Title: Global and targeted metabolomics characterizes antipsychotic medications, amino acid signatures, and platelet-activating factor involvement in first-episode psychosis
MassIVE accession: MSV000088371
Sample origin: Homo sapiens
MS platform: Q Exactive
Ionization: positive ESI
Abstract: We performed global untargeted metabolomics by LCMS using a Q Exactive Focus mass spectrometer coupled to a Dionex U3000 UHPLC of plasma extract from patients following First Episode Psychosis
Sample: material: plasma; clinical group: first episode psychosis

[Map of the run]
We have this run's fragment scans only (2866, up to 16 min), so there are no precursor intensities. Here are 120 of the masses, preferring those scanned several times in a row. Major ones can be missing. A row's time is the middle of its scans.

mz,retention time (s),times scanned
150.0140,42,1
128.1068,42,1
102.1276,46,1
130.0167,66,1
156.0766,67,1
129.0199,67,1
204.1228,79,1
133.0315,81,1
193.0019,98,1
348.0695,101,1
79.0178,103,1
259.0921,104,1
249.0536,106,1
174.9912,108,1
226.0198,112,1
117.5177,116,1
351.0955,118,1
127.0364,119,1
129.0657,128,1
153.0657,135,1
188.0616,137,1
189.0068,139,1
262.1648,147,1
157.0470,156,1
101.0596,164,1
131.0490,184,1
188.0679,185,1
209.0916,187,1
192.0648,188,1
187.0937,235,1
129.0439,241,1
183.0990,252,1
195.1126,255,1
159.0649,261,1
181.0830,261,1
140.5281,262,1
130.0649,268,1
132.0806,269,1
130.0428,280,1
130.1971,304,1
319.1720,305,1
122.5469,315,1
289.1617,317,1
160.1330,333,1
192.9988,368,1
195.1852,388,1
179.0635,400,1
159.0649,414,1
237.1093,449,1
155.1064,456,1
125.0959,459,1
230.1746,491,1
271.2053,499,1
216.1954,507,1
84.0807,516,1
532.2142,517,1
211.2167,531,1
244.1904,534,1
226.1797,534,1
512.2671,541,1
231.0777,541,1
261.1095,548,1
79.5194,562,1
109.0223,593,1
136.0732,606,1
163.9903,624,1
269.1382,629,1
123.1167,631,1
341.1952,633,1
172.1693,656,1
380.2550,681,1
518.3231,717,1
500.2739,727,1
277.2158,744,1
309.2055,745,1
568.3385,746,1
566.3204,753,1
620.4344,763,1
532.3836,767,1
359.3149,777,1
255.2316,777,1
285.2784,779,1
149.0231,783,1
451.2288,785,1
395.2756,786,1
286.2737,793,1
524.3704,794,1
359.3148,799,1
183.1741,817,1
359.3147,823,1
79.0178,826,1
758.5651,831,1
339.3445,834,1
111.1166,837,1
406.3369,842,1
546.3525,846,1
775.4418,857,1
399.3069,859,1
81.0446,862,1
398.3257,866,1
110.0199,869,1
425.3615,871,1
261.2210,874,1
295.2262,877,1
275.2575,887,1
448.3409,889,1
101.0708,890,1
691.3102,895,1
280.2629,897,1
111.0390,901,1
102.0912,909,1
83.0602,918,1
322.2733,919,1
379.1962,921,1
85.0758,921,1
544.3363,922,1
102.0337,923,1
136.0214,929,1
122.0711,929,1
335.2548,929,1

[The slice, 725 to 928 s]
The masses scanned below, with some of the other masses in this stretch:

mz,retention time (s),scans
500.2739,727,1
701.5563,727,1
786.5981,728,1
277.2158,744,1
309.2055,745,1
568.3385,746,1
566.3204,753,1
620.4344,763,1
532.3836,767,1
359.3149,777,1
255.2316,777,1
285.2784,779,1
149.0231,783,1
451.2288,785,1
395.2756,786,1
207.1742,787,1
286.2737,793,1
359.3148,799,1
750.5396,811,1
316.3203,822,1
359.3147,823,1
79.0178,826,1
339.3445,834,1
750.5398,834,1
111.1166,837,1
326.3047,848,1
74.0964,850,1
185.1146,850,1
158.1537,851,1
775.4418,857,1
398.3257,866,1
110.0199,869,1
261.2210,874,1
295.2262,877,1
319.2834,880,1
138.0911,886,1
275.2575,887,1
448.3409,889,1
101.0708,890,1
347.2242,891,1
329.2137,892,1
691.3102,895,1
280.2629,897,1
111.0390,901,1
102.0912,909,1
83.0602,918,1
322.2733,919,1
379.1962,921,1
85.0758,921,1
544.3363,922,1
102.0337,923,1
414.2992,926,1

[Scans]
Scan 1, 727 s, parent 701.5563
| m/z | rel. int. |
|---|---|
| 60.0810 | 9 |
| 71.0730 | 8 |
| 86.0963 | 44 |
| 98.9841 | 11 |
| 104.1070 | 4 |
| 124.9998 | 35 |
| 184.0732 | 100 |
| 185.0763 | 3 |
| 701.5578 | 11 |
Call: sphingomyelin; SM 34:2;O2; C39H77N2O6P; [M+H]+.

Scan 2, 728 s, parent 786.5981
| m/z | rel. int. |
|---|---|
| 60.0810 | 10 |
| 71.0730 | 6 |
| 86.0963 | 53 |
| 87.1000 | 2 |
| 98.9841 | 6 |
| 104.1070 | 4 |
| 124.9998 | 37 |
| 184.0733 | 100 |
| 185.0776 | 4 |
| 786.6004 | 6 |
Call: Fragments: 184.0733 C5H15NO4P+, 124.9998 C2H6O4P+, 86.0963 C5H12N+. Level 3: PC 36:2 | C44H84NO8P | [M+H]+.

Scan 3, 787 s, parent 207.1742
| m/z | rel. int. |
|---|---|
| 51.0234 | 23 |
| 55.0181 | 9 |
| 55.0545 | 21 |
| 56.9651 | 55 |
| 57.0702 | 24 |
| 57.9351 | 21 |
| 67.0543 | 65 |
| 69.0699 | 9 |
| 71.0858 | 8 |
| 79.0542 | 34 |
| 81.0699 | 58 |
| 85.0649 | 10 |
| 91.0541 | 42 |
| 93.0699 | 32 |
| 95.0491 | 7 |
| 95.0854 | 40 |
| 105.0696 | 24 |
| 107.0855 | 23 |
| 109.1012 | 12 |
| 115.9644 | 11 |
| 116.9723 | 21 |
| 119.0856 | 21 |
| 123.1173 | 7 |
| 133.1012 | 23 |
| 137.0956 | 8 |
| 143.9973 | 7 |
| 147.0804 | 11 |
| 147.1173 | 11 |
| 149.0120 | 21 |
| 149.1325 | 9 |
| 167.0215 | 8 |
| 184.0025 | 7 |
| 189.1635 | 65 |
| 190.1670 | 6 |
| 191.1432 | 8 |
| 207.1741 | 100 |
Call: Likely formula C14H22O ([M+H]+, ion C14H23O+). (p = 0.89)

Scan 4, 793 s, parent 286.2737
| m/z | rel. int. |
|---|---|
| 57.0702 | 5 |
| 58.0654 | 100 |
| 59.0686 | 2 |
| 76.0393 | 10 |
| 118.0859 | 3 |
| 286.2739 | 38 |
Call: Assigned ions: 76.0393 C2H6NO2+, 58.0654 C3H8N+, 57.0702 C4H9+. Likely formula C17H35NO2 ([M+H]+, ion C17H36NO2+). (p = 0.96).
Structure candidates for C17H35NO2 [M+H]+, most likely first:
- dodecyl 3-(dimethylamino)propanoate, CCCCCCCCCCCCOC(=O)CCN(C)C: 0.10
- none of these: 0.90

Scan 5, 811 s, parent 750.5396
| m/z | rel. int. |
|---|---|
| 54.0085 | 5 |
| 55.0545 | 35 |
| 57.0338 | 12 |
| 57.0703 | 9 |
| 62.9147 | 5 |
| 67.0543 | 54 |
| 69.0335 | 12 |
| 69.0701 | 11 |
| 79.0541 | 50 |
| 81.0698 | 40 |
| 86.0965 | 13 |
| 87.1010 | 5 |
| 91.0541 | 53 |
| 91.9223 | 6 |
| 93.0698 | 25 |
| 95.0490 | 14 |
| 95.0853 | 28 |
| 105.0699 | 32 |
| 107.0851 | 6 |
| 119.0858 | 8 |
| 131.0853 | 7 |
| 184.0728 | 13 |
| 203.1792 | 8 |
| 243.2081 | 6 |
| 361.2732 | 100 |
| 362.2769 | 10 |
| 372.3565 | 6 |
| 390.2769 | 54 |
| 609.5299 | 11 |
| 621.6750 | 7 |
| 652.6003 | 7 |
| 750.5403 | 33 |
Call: Composition C43H77NO7P+; not identified further. (p = 0.96) Class: Glycerophospholipids.

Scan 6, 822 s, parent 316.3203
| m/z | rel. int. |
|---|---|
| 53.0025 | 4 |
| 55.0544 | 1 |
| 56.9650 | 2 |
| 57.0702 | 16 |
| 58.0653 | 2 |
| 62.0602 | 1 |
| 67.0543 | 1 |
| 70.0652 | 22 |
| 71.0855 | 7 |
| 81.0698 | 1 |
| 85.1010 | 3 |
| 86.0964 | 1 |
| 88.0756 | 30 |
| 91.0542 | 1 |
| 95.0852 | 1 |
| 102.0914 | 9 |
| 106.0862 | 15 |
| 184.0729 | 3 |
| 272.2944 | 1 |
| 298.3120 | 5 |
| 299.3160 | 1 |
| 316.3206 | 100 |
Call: Fragment formulas: 106.0862 C4H12NO2+, 88.0756 C4H10NO+, 70.0652 C4H8N+, 57.0702 C4H9+. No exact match. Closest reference: Lauryldiethanolamine, CCCCCCCCCCCCN(CCO)CCO ([M+H]+ 274.2741), shifted by +42.0470 (+C3H6). Ion C19H42NO2+, neutral C19H41NO2. Most simply C3H6 more (longer chain), position undetermined.

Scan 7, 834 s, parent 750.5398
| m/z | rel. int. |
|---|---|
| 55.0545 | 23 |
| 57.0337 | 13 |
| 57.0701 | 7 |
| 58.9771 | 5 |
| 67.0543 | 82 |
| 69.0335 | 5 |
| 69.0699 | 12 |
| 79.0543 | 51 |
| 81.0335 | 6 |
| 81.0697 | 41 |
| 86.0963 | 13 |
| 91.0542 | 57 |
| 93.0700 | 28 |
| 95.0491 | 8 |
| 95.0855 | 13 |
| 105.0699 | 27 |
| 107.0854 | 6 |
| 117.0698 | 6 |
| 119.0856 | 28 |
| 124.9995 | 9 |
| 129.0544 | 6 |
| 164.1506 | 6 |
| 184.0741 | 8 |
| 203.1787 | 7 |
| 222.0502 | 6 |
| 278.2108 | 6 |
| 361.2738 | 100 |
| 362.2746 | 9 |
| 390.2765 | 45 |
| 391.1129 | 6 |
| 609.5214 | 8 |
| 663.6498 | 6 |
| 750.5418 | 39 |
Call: Composition C43H77NO7P+; not identified further. (p = 0.96) Class: Glycerophospholipids.

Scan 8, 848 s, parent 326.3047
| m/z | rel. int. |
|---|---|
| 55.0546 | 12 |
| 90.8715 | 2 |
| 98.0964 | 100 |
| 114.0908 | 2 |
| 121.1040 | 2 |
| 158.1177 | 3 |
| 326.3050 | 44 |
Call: Likely formula C20H39NO2 ([M+H]+, ion C20H40NO2+). (p = 0.99).
Structure candidates for C20H39NO2 [M+H]+, most likely first:
- dodecyl 3-piperidin-1-ylpropanoate, CCCCCCCCCCCCOC(=O)CCN1CCCCC1: 0.45
- none of these: 0.55

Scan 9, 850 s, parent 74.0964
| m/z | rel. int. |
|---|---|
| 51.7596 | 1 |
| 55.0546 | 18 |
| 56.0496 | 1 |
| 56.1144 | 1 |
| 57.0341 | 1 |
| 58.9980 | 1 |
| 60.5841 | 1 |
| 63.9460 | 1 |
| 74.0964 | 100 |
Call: Tentative composition C4H12N+.

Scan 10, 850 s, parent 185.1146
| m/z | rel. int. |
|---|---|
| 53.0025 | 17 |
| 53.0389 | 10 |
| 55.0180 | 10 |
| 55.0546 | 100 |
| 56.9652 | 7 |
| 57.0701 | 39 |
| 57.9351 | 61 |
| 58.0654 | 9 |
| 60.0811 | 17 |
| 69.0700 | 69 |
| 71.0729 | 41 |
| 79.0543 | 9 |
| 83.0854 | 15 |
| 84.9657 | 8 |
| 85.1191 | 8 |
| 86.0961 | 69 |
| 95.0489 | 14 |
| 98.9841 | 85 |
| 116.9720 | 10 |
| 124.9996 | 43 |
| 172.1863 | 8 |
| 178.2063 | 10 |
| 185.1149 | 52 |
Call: Low-mass fragments fit 60.0811 C3H10N+, 57.0701 C4H9+. Formula: undetermined. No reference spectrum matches.

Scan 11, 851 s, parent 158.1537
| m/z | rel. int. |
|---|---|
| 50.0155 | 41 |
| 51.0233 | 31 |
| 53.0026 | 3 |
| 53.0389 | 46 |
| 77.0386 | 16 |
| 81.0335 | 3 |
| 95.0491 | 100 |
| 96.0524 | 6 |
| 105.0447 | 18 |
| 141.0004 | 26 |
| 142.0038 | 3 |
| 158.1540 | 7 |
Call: Formula: undetermined. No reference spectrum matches.

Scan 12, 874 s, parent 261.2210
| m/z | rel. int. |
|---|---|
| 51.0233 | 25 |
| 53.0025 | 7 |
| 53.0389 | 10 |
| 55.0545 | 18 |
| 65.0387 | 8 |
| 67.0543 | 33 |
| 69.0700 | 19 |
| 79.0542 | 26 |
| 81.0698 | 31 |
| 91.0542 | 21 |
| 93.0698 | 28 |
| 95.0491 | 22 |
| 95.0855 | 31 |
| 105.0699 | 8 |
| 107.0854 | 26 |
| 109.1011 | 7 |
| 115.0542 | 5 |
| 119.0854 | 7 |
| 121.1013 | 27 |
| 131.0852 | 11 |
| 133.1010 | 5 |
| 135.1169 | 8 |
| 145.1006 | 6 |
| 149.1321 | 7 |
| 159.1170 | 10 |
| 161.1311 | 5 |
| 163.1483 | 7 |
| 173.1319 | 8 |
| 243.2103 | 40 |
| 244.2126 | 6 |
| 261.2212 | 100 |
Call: Assigned product ions: 243.2103 C18H27+, 67.0543 C5H7+. Composition C18H29O+; not identified further. (p = 1.00)

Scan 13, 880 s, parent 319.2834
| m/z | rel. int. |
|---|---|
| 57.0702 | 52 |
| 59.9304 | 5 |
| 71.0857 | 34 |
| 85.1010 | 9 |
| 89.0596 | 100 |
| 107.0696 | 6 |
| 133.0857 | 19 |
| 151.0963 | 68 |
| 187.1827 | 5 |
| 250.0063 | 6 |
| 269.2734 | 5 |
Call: Peaks explained: 151.0963 C6H15O4+, 85.1010 C6H13+, 71.0857 C5H11+, 57.0702 C4H9+. Triethylene Glycol Monododecyl Ether, C18H38O4, [M+H]+, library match (level 2). SMILES C(CCCCCC)CCCCCOCCOCCOCCO Chain isomers are possible.

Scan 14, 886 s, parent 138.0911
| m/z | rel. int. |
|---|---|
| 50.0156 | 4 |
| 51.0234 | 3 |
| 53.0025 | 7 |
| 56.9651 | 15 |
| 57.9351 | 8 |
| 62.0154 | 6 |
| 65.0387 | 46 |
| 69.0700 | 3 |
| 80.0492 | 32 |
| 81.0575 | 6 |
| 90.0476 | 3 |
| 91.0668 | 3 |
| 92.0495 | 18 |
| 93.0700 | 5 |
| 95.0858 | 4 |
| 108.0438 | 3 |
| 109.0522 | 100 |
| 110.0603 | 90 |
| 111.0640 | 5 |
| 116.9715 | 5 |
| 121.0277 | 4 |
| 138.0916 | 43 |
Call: Likely formula C8H11NO ([M+H]+, ion C8H12NO+). (p = 0.99). Class: Phenol ethers.
Structure candidates for C8H11NO [M+H]+, most likely first:
- o-phenetidine, CCOc1ccccc1N: 0.50
- p-phenetidine, CCOc1ccc(N)cc1: 0.11
- none of these: 0.39

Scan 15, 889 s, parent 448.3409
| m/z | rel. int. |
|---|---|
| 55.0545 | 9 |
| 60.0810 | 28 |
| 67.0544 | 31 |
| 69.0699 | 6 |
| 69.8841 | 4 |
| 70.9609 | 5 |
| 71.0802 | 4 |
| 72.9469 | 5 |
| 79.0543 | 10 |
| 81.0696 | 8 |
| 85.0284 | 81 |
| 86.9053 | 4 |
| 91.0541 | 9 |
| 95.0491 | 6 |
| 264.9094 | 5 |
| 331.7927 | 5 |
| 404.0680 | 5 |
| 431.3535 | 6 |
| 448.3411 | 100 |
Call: Assigned ions: 91.0541 C7H7+, 85.0284 C4H5O2+, 79.0543 C6H7+, 67.0544 C5H7+, 60.0810 C3H10N+, 55.0545 C4H7+. C27H45NO4, [M+H]+: CAR 20:4 or an isomer (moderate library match). Class: acylcarnitine.

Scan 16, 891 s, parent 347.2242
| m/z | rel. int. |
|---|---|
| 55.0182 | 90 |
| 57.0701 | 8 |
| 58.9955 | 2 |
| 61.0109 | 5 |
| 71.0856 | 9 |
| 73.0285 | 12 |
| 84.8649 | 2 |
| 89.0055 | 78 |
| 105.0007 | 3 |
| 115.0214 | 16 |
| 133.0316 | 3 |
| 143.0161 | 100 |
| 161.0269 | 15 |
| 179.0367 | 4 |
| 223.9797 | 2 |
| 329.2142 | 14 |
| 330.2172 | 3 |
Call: Losses from the precursor: H2O to 329.2142. Fragment formulas: 143.0161 C6H7O2S+, 115.0214 C5H7OS+, 89.0055 C3H5OS+, 55.0182 C3H3O+. Tentatively 3-(3-dodecoxy-3-oxopropyl)sulfanylpropanoic acid, CCCCCCCCCCCCOC(=O)CCSCCC(=O)O or a related isomer (C18H34O4S, [M+H]+). (p = 0.66) Class: Carboxylic acids and derivatives.

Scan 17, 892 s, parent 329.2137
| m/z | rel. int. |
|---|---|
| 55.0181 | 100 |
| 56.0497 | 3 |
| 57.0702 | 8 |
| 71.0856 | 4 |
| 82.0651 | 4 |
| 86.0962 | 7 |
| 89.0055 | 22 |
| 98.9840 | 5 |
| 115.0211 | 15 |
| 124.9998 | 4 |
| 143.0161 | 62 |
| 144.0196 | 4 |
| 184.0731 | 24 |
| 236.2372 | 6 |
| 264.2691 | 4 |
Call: Elutes with scan 16, and together they fit one molecule, C18H34O4S, as [M+H]+ there and [M+H-H2O]+ here. The ion is then C18H33O3S+.

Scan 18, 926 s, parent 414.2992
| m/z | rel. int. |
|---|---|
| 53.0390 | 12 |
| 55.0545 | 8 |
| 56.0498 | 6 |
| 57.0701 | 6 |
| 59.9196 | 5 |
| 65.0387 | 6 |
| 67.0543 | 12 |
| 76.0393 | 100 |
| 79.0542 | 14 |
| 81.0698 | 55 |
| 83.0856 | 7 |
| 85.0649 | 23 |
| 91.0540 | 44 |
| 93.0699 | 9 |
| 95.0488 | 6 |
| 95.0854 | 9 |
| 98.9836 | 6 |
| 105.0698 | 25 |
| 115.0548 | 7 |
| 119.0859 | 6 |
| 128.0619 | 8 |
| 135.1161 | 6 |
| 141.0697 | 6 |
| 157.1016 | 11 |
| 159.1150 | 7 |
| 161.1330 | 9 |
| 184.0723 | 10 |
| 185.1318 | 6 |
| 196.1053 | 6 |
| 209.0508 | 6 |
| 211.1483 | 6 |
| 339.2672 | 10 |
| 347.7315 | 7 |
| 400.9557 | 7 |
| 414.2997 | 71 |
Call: Tentatively Glycoursodeoxycholic acid, CC(CCC(=O)NCC(=O)O)C1CCC2C3C(O)CC4CC(O)CCC4(C)C3CCC12C or a related isomer (C26H43NO5, [M+H-2H2O]+). (p = 0.69). Class: Steroids and steroid derivatives.
Structure candidates, most likely first:
- Glycoursodeoxycholic acid, CC(CCC(=O)NCC(=O)O)C1CCC2C3C(O)CC4CC(O)CCC4(C)C3CCC12C as [M+H-2H2O]+: 0.19
- Glycohyodeoxycholic acid, CC(CCC(=O)NCC(=O)O)C1CCC2C3CC(O)C4CC(O)CCC4(C)C3CCC12C as [M+H-2H2O]+: 0.11
- CC(CCC(=O)NCC(=O)O)C1CCC2C3CC=C4CC(O)CCC4(C)C3CCC12C as [M+H-H2O]+: 0.07
- glycodeoxycholic acid, CC(CCC(=O)NCC(=O)O)C1CCC2C3CCC4CC(O)CCC4(C)C3CC(O)C12C as [M+H-2H2O]+: 0.06
- none of these: 0.57

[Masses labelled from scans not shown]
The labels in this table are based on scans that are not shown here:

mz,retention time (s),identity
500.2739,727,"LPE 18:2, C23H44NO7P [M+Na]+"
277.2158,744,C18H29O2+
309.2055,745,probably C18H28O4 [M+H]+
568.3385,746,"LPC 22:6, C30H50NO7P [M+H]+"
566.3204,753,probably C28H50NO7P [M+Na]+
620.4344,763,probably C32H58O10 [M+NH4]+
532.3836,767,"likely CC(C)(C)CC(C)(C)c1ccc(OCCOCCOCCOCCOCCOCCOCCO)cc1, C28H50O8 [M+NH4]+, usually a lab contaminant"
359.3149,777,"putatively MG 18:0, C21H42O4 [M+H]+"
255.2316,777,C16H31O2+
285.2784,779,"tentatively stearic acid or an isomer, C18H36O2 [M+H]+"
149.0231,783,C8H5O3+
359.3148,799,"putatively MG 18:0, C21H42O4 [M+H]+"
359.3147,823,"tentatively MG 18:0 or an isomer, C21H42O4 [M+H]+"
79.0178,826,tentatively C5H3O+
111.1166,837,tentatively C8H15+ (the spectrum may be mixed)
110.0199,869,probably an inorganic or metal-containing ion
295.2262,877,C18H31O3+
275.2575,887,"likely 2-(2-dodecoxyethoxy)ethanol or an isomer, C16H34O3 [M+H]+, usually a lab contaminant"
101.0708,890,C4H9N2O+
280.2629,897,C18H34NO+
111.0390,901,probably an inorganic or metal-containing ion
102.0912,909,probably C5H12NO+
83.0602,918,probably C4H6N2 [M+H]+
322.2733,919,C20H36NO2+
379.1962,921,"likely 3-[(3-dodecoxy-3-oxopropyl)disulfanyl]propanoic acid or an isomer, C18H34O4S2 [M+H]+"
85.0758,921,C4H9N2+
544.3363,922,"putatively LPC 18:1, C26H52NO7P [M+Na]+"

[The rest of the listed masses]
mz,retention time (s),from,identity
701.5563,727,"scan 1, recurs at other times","SM 34:2;O2, C39H77N2O6P [M+H]+ (perhaps background, or a peak's tail)"
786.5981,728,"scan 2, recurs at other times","PC 36:2, C44H84NO8P [M+H]+ (perhaps background, or a peak's tail)"
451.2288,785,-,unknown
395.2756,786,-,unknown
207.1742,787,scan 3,probably C14H22O [M+H]+
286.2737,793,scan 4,probably C17H35NO2 [M+H]+
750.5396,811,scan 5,C43H77NO7P+
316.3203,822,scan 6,probably C19H41NO2 [M+H]+
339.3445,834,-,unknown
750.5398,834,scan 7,C43H77NO7P+
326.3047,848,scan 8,probably C20H39NO2 [M+H]+
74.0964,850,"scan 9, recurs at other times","tentatively C4H12N+ (perhaps background, or a peak's tail)"
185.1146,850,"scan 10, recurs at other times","unknown (perhaps background, or a peak's tail)"
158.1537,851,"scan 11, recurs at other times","unknown (perhaps background, or a peak's tail)"
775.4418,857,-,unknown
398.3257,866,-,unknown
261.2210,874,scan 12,C18H29O+
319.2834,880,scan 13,"putatively Triethylene Glycol Monododecyl Ether or an isomer, C18H38O4 [M+H]+, usually a lab contaminant"
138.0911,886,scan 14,probably C8H11NO [M+H]+
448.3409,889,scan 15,"tentatively CAR 20:4 or an isomer, C27H45NO4 [M+H]+"
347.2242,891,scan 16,"tentatively 3-(3-dodecoxy-3-oxopropyl)sulfanylpropanoic acid or an isomer, C18H34O4S [M+H]+, usually a lab contaminant"
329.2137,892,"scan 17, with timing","probably [M+H-H2O]+ of the molecule that gives 347.2242 (C18H34O4S), usually a lab contaminant"
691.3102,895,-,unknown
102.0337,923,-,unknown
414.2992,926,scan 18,"tentatively Glycoursodeoxycholic acid or an isomer, C26H43NO5 [M+H-2H2O]+"

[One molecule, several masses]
- At 891 s, 2 masses probably come from one molecule, tentatively 3-(3-dodecoxy-3-oxopropyl)sulfanylpropanoic acid or an isomer (C18H34O4S), usually a lab contaminant: 347.2242 [M+H]+ and 329.2137 [M+H-H2O]+.